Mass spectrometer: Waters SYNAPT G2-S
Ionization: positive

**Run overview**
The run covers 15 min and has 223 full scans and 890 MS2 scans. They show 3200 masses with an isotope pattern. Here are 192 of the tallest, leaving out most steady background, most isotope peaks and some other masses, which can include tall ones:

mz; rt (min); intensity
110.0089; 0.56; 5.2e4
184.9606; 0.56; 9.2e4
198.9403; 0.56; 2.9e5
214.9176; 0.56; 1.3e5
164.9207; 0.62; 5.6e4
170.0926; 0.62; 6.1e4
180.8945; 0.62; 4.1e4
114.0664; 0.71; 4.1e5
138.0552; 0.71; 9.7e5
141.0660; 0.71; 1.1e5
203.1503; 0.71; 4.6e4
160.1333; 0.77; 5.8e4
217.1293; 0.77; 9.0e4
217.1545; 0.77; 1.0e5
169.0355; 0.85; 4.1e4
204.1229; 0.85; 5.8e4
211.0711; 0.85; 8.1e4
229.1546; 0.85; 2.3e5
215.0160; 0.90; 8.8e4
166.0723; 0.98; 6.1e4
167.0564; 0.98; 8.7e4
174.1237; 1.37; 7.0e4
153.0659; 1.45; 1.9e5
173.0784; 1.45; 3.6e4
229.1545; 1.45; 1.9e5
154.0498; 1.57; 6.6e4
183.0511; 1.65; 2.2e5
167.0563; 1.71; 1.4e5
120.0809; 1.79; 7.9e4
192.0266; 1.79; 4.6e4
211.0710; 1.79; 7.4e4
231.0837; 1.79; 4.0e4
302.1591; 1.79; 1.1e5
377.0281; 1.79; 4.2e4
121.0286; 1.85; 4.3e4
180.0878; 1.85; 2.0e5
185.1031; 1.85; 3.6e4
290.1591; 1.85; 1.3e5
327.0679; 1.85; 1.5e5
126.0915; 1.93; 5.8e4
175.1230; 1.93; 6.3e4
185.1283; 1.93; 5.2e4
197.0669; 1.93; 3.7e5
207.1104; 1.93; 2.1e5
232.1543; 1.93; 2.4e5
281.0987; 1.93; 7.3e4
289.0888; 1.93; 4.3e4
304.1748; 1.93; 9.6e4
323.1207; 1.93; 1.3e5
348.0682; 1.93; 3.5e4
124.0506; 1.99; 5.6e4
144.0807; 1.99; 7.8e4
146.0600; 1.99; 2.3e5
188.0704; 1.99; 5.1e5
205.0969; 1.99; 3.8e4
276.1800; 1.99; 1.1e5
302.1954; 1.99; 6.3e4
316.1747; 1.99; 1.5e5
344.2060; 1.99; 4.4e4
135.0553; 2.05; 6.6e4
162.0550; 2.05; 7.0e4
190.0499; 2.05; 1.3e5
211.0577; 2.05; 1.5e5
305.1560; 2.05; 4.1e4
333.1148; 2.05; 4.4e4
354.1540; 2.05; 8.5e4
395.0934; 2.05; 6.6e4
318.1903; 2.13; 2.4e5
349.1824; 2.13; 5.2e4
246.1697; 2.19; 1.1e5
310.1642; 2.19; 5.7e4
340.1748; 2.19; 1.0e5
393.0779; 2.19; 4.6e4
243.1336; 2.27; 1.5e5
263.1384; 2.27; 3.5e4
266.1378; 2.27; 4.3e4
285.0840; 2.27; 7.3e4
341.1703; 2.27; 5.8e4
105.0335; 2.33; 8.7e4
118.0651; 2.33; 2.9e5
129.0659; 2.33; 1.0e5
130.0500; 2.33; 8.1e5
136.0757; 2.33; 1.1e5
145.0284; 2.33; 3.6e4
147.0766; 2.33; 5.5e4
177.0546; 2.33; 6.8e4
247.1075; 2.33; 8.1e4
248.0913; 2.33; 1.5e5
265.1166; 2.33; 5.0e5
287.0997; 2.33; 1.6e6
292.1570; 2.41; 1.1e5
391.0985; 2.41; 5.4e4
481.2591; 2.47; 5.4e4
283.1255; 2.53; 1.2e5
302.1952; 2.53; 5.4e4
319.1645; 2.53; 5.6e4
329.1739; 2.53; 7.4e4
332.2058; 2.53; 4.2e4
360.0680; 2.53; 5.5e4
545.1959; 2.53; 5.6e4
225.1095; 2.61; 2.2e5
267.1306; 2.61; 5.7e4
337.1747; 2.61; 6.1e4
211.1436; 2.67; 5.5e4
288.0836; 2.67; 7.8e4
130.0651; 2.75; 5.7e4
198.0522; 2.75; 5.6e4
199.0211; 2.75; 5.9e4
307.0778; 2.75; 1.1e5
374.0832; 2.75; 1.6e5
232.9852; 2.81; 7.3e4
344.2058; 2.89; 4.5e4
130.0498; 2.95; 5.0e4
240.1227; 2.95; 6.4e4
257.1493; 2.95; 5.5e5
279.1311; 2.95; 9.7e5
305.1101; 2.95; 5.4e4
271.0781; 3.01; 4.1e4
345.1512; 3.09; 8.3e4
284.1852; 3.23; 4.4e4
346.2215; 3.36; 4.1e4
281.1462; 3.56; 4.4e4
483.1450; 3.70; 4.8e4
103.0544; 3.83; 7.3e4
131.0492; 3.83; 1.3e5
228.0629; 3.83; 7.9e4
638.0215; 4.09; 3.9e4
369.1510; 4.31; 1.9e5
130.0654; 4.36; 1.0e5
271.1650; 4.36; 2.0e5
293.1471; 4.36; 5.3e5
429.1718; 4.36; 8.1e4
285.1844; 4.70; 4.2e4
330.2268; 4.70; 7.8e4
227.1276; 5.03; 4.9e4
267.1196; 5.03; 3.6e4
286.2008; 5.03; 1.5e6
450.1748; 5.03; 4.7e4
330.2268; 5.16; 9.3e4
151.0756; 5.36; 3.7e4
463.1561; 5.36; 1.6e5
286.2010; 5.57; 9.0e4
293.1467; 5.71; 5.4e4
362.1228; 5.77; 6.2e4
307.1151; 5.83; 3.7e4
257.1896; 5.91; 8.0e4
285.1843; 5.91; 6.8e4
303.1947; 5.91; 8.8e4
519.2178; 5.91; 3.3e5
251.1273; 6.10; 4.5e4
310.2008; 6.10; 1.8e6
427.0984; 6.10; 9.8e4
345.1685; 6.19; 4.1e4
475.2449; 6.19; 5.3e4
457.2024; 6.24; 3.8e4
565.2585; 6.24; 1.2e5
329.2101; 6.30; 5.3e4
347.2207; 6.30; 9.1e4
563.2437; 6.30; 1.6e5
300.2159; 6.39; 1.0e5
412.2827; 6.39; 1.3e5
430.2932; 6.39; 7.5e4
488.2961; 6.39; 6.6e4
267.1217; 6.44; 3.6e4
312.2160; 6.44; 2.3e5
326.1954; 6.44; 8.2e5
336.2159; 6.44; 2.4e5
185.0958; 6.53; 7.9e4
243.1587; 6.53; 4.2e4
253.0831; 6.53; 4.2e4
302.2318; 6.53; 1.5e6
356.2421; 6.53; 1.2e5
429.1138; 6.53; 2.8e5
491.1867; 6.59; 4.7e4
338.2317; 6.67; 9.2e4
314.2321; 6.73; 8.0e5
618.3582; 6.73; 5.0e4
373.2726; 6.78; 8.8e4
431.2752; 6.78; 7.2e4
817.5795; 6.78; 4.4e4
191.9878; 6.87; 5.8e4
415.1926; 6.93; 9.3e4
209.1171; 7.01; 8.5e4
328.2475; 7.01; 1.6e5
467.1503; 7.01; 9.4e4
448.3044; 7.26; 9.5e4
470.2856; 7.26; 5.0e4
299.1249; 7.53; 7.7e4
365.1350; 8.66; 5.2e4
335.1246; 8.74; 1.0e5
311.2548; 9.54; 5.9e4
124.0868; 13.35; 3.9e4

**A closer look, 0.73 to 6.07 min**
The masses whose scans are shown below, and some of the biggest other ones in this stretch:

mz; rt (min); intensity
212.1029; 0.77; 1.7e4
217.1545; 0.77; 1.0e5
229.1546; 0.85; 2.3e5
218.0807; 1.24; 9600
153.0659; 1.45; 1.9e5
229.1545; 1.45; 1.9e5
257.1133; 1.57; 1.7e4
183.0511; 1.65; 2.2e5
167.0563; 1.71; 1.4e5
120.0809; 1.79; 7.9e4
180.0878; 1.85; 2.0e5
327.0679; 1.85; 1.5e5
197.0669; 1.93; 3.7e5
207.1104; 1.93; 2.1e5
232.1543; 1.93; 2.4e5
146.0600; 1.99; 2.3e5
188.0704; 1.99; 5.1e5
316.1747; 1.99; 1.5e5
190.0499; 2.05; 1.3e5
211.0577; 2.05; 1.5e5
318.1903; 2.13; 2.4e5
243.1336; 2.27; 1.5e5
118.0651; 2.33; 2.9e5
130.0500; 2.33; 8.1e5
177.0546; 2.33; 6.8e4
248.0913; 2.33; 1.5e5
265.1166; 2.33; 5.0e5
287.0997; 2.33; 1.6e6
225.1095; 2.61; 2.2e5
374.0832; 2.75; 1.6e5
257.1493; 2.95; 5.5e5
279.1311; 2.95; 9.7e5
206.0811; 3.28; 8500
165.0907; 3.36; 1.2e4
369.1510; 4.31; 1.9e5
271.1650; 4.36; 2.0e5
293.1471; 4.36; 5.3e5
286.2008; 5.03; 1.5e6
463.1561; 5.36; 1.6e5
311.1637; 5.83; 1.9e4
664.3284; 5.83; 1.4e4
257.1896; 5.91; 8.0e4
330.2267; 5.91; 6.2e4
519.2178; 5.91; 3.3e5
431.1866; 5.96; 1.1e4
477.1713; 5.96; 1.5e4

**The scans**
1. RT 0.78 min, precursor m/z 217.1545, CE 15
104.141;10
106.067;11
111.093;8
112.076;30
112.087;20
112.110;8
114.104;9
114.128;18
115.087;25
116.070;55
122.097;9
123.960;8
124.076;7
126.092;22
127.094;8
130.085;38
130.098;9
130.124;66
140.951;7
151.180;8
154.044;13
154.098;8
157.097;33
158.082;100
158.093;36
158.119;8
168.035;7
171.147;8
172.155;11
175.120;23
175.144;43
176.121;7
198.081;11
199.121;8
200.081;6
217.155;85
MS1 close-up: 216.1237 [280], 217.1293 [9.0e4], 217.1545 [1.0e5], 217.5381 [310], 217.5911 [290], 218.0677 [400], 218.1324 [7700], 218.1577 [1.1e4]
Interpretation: Ion C10H21N2O3+, likely [M+H]+ of C10H20N2O3; structure open. Confidence 0.91.
Structure candidates for C10H20N2O3 [M+H]+, most likely first: CC(=O)NC(CCCNC(C)C)C(=O)O (in silico) (0.21); not listed (0.79)
Assigned peaks: 111.093: C6H11N2+ (C4H10O3 lost); 112.076: C6H10NO+ (C4H11NO2 lost); 114.128: C7H16N+ (C3H5NO3 lost); 115.087: C5H11N2O+ (C5H10O2 lost); 116.070: C5H10NO2+ (C5H11NO lost); 122.097: C8H12N+; 124.076: C7H10NO+; 126.092: C7H12NO+ (C3H9NO2 lost); 130.085: C6H12NO2+ (C4H9NO lost); 157.097: C7H13N2O2+ (C3H8O lost); 158.082: C7H12NO3+ (C3H9N lost); 158.119: C8H16NO2+ (C2H5NO lost); 175.144: C8H19N2O2+ (C2H2O lost); 217.155: C10H21N2O3+ precursor

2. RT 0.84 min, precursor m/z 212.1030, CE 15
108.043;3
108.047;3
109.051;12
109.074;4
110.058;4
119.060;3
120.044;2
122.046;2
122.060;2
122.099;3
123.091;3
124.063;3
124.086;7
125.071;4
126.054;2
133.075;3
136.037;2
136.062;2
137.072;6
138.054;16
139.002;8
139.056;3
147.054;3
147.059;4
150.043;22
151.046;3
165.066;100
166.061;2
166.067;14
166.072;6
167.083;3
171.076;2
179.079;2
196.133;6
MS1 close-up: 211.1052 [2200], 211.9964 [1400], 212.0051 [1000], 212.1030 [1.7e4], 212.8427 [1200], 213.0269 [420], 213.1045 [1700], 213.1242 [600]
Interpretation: Ion formula probably C9H14N3O3+. Confidence 0.80.
Assigned peaks: 124.086: C6H10N3+ (C3H4O3 lost); 125.071: C6H9N2O+ (C3H5NO2 lost); 137.072: C7H9N2O+ (C2H5NO2 lost); 138.054: C7H8NO2+ (C2H6N2O lost); 165.066: C8H9N2O2+ (CH5NO lost)

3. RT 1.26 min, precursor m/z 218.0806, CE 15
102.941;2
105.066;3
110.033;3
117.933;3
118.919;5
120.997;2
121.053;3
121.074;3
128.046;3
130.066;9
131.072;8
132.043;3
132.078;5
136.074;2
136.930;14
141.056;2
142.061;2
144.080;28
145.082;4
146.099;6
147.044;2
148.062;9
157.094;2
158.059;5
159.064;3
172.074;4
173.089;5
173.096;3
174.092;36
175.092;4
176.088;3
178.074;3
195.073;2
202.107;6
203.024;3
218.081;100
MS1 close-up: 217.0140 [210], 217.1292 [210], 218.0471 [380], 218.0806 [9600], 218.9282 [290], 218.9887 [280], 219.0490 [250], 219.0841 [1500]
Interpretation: The ion is C12H12NO3+. Confidence 0.94.
Assigned peaks: 130.066: C9H8N+ (C3H4O3 lost); 132.043: C8H6NO+ (C4H6O2 lost); 141.056: C7H9O3+ (C5H3N lost); 144.080: C10H10N+ (C2H2O3 lost); 147.044: C9H7O2+ (C3H5NO lost); 158.059: C10H8NO+ (C2H4O2 lost); 174.092: C11H12NO+ (CO2 lost); 218.081: C12H12NO3+ precursor

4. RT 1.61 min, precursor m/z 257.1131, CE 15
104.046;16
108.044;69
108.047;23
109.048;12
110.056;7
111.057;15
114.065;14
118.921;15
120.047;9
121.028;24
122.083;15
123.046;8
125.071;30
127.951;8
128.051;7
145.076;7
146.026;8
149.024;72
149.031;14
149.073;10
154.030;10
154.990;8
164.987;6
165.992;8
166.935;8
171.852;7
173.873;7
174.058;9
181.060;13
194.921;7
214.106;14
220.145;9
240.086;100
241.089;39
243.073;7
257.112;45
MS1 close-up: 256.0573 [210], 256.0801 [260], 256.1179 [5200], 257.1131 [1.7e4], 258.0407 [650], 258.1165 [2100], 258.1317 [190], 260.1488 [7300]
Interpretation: Ion formula probably C11H17N2O5+. Confidence 0.60.
Structure candidates for C11H16N2O5 [M+H]+, most likely first: 1-(beta-Ribofuranosyl)-1,4-dihydronicotinamide, NC(=O)C1=CN(C2OC(CO)C(O)C2O)C=CC1 (0.44); NC(=O)C1=CN(C2OC(CO)C(O)C2O)CC=C1 (0.05); not listed (0.51)
Assigned peaks: 108.044: C6H6NO+ (C5H11NO4 lost); 111.057: C5H7N2O+ (C6H10O4 lost); 121.028: C7H5O2+ (C4H12N2O3 lost); 123.046: C7H7O2+ (C4H10N2O3 lost); 125.071: C6H9N2O+ (C5H8O4 lost); 145.076: C9H9N2+; 149.024: C8H5O3+; 181.060: C8H9N2O3+ (C3H8O2 lost); 214.106: C10H16NO4+ (HNCO lost); 240.086: C11H14NO5+ (NH3 lost); 257.112: C11H17N2O5+ precursor

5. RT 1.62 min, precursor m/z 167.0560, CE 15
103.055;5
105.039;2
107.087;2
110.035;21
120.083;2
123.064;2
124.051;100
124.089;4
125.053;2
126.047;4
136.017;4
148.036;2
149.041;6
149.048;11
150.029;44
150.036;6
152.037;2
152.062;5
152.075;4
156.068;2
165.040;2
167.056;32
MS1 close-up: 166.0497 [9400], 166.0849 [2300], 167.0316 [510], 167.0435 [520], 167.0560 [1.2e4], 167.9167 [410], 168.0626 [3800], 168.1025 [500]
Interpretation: Ion C6H7N4O2+, likely [M+H]+ of C6H6N4O2; structure open. Confidence 0.96. Class: Imidazopyrimidines.
Structure candidates for C6H6N4O2 [M+H]+, most likely first: 7-methylxanthine, Cn1cnc2nc(O)nc(O)c21 (0.47); 3-Methylxanthine, Cn1c(=O)[nH]c(=O)c2[nH]cnc21 (0.07); 9-Methylxanthine, Cn1cnc2c(=O)[nH]c(=O)[nH]c21 (0.04); not listed (0.42)
Assigned peaks: 110.035: C4H4N3O+ (C2H3NO lost); 124.051: C5H6N3O+ (HNCO lost); 150.029: C6H4N3O2+ (NH3 lost); 167.056: C6H7N4O2+ precursor

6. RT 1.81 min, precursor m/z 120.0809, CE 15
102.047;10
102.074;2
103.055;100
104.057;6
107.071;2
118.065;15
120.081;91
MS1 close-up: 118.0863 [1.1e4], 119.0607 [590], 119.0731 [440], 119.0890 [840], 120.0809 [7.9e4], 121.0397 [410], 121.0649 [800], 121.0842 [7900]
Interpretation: The ion is C8H10N+. Confidence 1.00.
Assigned peaks: 103.055: C8H7+ (NH3 lost); 120.081: C8H10N+ precursor

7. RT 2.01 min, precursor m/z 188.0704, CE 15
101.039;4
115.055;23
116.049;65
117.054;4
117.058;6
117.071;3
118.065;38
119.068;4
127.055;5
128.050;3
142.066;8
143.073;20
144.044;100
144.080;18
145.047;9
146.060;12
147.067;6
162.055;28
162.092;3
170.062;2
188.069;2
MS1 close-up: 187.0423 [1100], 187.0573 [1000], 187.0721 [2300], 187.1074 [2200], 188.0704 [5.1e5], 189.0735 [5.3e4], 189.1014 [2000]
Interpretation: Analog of Methyl indole-3-carboxylate (COC(=O)c1c[nH]c2ccccc12); mass difference +12.0000, +C. Ion C11H10NO2+, neutral C11H9NO2. The formula is firmer than the structure.
Assigned peaks: 101.039: C8H5+ (C3H5NO2 lost); 116.049: C8H6N+ (C3H4O2 lost); 118.065: C8H8N+ (C3H2O2 lost); 128.050: C9H6N+ (C2H4O2 lost); 144.044: C9H6NO+ (C2H4O lost); 144.080: C10H10N+ (CO2 lost); 146.060: C9H8NO+ (C2H2O lost); 162.055: C9H8NO2+ (C2H2 lost); 188.069: C11H10NO2+ precursor

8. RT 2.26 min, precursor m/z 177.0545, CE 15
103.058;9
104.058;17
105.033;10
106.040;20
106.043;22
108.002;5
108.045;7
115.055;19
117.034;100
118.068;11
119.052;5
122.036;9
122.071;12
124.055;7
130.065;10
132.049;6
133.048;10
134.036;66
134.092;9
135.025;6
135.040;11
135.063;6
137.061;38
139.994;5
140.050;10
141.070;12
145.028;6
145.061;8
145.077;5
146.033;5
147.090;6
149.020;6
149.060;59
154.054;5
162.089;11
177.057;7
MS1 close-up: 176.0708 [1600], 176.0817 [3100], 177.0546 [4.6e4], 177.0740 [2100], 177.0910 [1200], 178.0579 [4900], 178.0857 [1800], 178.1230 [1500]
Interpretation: The ion is C10H9O3+. Confidence 0.98.
Assigned peaks: 105.033: C7H5O+ (C3H4O2 lost); 115.055: C9H7+ (CH2O3 lost); 117.034: C8H5O+ (C2H4O2 lost); 145.028: C9H5O2+ (CH4O lost); 149.060: C9H9O2+ (CO lost)

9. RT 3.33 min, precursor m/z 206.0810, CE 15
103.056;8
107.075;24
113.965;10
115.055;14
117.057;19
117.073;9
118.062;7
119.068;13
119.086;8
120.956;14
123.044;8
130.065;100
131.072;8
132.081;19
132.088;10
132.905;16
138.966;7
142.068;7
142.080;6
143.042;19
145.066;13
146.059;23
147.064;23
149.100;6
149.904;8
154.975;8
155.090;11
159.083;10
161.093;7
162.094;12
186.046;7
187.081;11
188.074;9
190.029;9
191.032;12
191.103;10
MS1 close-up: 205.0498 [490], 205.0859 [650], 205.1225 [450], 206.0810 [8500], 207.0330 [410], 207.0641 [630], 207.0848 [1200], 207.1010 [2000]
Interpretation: The ion is C11H12NO3+. Confidence 0.98.
Structure candidates for C11H11NO3 [M+H]+, most likely first: Indolelactic acid, O=C(O)C(O)Cc1c[nH]c2ccccc12 (0.34); not listed (0.66)
Assigned peaks: 115.055: C9H7+ (C2H5NO3 lost); 119.086: C9H11+ (C2HNO3 lost); 123.044: C7H7O2+ (C4H5NO lost); 130.065: C9H8N+ (C2H4O3 lost); 132.081: C9H10N+ (C2H2O3 lost); 145.066: C10H9O+ (CH3NO2 lost); 146.059: C9H8NO+ (C2H4O2 lost)

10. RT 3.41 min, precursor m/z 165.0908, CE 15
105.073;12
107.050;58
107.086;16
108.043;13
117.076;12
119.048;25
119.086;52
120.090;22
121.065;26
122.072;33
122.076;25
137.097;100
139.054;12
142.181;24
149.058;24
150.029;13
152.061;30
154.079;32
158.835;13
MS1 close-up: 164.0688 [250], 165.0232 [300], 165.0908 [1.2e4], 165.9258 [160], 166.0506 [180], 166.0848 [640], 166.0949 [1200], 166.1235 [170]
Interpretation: The ion is C10H13O2+. Confidence 1.00.
Structure candidates for C10H12O2 [M+H]+, most likely first: Duroquinone, CC1=C(C)C(=O)C(C)=C(C)C1=O (0.32); (2,3,5-trimethylphenyl) formate, Cc1cc(C)c(C)c(OC=O)c1 (0.03); not listed (0.65)
Assigned peaks: 107.050: C7H7O+ (C3H6O lost); 107.086: C8H11+ (C2H2O2 lost); 119.048: C8H7O+ (C2H6O lost); 119.086: C9H11+ (CH2O2 lost); 121.065: C8H9O+ (C2H4O lost); 137.097: C9H13O+ (CO lost)

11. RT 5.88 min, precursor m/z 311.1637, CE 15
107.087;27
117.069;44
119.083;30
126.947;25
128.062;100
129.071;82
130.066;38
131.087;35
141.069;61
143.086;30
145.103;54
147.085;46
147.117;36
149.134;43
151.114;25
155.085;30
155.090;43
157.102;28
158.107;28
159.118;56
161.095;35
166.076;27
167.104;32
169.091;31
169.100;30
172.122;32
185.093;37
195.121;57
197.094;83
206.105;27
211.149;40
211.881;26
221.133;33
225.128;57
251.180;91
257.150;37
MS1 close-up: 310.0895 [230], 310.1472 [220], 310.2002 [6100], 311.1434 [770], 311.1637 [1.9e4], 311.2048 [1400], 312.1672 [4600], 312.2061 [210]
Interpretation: Ion formula probably C20H23O3+. Confidence 0.77.
Assigned peaks: 107.087: C8H11+; 117.069: C9H9+ (C11H14O3 lost); 129.071: C10H9+ (C10H14O3 lost); 131.087: C10H11+ (C10H12O3 lost); 141.069: C11H9+ (C9H14O3 lost); 143.086: C11H11+ (C9H12O3 lost); 147.117: C11H15+ (C9H8O3 lost); 149.134: C11H17+ (C9H6O3 lost); 155.085: C12H11+ (C8H12O3 lost); 157.102: C12H13+ (C8H10O3 lost); 159.118: C12H15+ (C8H8O3 lost); 161.095: C11H13O+ (C9H10O2 lost); 211.149: C16H19+ (C4H4O3 lost); 221.133: C17H17+ (C3H6O3 lost); 225.128: C16H17O+ (C4H6O2 lost)

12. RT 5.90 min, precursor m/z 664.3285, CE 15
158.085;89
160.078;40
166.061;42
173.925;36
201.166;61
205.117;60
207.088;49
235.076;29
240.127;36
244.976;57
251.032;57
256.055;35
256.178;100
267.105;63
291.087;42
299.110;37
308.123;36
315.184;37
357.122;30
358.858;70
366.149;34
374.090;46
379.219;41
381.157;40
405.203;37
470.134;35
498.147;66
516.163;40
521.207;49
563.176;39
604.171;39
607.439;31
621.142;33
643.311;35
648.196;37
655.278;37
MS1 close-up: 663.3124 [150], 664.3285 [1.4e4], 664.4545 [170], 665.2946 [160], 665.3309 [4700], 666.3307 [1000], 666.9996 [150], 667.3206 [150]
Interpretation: Ion formula probably C32H51NNaO12+. A better scan would help confirm this. Confidence 0.78.
Structure candidates for C32H51NO12 [M+Na]+, most likely first: CC(CCC(=O)NCC(=O)O)C1CCC2C3C(O)CC4CC(OC5OC(C(=O)O)C(O)C(O)C5O)CCC4(C)C3CC(O)C12C (0.22); not listed (0.78)
Assigned peaks: 201.166: C15H21+; 235.076: C16H11O2+; 291.087: C15H15O6+; 381.157: C19H25O8+

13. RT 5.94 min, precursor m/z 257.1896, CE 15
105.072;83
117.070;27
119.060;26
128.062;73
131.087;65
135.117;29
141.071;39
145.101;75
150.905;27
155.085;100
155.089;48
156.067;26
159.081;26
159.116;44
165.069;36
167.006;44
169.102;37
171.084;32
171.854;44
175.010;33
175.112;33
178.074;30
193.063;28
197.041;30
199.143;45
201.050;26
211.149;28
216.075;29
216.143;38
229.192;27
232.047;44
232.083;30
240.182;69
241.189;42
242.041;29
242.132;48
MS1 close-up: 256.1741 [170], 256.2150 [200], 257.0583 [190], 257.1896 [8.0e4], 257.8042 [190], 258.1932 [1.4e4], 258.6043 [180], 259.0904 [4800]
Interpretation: Ion formula probably C18H25O+. Much of the strong signal is not assigned to this ion.

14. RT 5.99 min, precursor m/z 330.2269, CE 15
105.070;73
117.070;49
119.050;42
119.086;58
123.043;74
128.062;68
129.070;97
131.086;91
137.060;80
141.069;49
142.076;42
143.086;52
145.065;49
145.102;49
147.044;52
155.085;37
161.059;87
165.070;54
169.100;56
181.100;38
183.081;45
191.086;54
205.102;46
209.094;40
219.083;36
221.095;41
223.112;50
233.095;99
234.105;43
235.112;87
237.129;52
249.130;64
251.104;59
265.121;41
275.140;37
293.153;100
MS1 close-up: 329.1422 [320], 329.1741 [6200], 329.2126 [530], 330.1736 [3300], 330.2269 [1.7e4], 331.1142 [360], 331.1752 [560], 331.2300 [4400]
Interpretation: Ion formula probably C17H32NO5+. A better scan would help confirm this. Confidence 0.90.
Assigned peaks: 105.070: C8H9+; 117.070: C9H9+; 119.050: C8H7O+; 119.086: C9H11+; 123.043: C7H7O2+; 129.070: C10H9+; 131.086: C10H11+; 137.060: C8H9O2+; 141.069: C11H9+; 143.086: C11H11+; 145.065: C10H9O+; 145.102: C11H13+; 147.044: C9H7O2+; 155.085: C12H11+; 161.059: C10H9O2+; 165.070: C13H9+; 169.100: C13H13+

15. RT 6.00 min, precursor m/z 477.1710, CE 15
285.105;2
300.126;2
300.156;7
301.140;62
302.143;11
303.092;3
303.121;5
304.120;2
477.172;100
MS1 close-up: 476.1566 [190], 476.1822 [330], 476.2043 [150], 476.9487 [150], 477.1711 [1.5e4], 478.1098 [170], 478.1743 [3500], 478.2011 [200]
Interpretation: Tentatively alpha-CEHC glucuronide, Cc1c(C)c2c(c(C)c1OC1OC(C(=O)O)C(O)C(O)C1O)CCC(C)(CCC(=O)O)O2 or a related isomer (C22H30O10, [M+Na]+). Confidence 0.55. Class: Organooxygen compounds.
Structure candidates for C22H30O10 [M+Na]+, most likely first: alpha-CEHC glucuronide, Cc1c(C)c2c(c(C)c1OC1OC(C(=O)O)C(O)C(O)C1O)CCC(C)(CCC(=O)O)O2 (0.20); not listed (0.80)
Assigned peaks: 301.140: C16H22NaO4+ (C6H8O6 lost); 477.172: C22H30NaO10+ precursor

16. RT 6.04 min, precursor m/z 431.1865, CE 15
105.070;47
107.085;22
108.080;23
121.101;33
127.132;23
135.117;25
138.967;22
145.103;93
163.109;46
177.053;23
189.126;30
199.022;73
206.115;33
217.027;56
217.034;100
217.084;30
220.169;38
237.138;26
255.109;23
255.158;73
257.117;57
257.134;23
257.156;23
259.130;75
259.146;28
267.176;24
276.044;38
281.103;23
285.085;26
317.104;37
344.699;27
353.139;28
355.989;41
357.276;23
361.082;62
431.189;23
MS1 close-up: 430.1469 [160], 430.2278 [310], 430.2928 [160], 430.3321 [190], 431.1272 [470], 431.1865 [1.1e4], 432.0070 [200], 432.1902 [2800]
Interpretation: Precursor loses C6H6 to 353.139. Fragments with one fitting formula: 135.117 C10H15+, 107.085 C8H11+, 105.070 C8H9+.

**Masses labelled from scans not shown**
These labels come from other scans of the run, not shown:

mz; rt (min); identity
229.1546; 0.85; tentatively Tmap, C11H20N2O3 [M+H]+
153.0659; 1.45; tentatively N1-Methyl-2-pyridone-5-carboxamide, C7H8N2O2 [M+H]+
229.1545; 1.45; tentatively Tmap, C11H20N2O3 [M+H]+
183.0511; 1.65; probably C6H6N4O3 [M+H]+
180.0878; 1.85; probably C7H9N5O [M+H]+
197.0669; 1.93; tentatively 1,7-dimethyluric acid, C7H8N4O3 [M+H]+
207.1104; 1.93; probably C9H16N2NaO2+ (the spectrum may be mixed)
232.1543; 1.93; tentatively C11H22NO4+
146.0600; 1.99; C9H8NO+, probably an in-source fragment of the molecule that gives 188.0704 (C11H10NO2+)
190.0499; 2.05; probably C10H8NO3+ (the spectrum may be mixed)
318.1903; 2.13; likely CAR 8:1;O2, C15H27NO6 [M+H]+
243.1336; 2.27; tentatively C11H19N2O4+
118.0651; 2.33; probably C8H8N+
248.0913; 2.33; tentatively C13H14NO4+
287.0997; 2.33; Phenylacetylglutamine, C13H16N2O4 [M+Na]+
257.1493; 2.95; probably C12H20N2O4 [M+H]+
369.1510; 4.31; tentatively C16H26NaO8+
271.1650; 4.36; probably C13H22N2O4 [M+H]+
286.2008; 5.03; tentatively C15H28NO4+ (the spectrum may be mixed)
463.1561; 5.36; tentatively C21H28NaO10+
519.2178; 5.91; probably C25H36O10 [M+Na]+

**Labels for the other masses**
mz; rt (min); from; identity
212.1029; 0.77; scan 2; tentatively C9H14N3O3+
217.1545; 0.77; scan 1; probably C10H20N2O3 [M+H]+
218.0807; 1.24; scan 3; C12H12NO3+
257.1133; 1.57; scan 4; tentatively C11H17N2O5+
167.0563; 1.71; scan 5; probably C6H6N4O2 [M+H]+
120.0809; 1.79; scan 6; C8H10N+
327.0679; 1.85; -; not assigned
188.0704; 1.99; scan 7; C11H10NO2+
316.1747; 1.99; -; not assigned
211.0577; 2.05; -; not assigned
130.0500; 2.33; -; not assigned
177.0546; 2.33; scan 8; C10H9O3+
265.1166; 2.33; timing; probably [M+H]+ of the molecule that gives 287.0997 (Phenylacetylglutamine)
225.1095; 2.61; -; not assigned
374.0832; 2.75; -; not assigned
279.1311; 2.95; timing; probably [M+Na]+ of the molecule that gives 257.1493 (C12H20N2O4)
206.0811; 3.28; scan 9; C11H12NO3+
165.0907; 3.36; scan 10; C10H13O2+
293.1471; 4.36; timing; probably [M+Na]+ of the molecule that gives 271.1650 (C13H22N2O4)
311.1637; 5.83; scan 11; tentatively C20H23O3+
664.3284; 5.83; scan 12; tentatively C32H51NNaO12+
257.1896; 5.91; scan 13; tentatively C18H25O+ (the spectrum may be mixed)
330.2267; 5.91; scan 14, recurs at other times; tentatively C17H32NO5+ (perhaps background, or a peak's tail)
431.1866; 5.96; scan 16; not assigned
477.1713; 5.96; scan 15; tentatively alpha-CEHC glucuronide or an isomer, C22H30O10 [M+Na]+

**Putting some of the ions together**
- At 2.33 min, 2 masses probably come from one molecule, Phenylacetylglutamine (C13H16N2O4): 287.0997 [M+Na]+ and 265.1166 [M+H]+.
- At 2.95 min, 2 masses probably come from one molecule, C12H20N2O4: 257.1493 [M+H]+ and 279.1311 [M+Na]+.
- At 4.36 min, 2 masses probably come from one molecule, C13H22N2O4: 271.1650 [M+H]+ and 293.1471 [M+Na]+.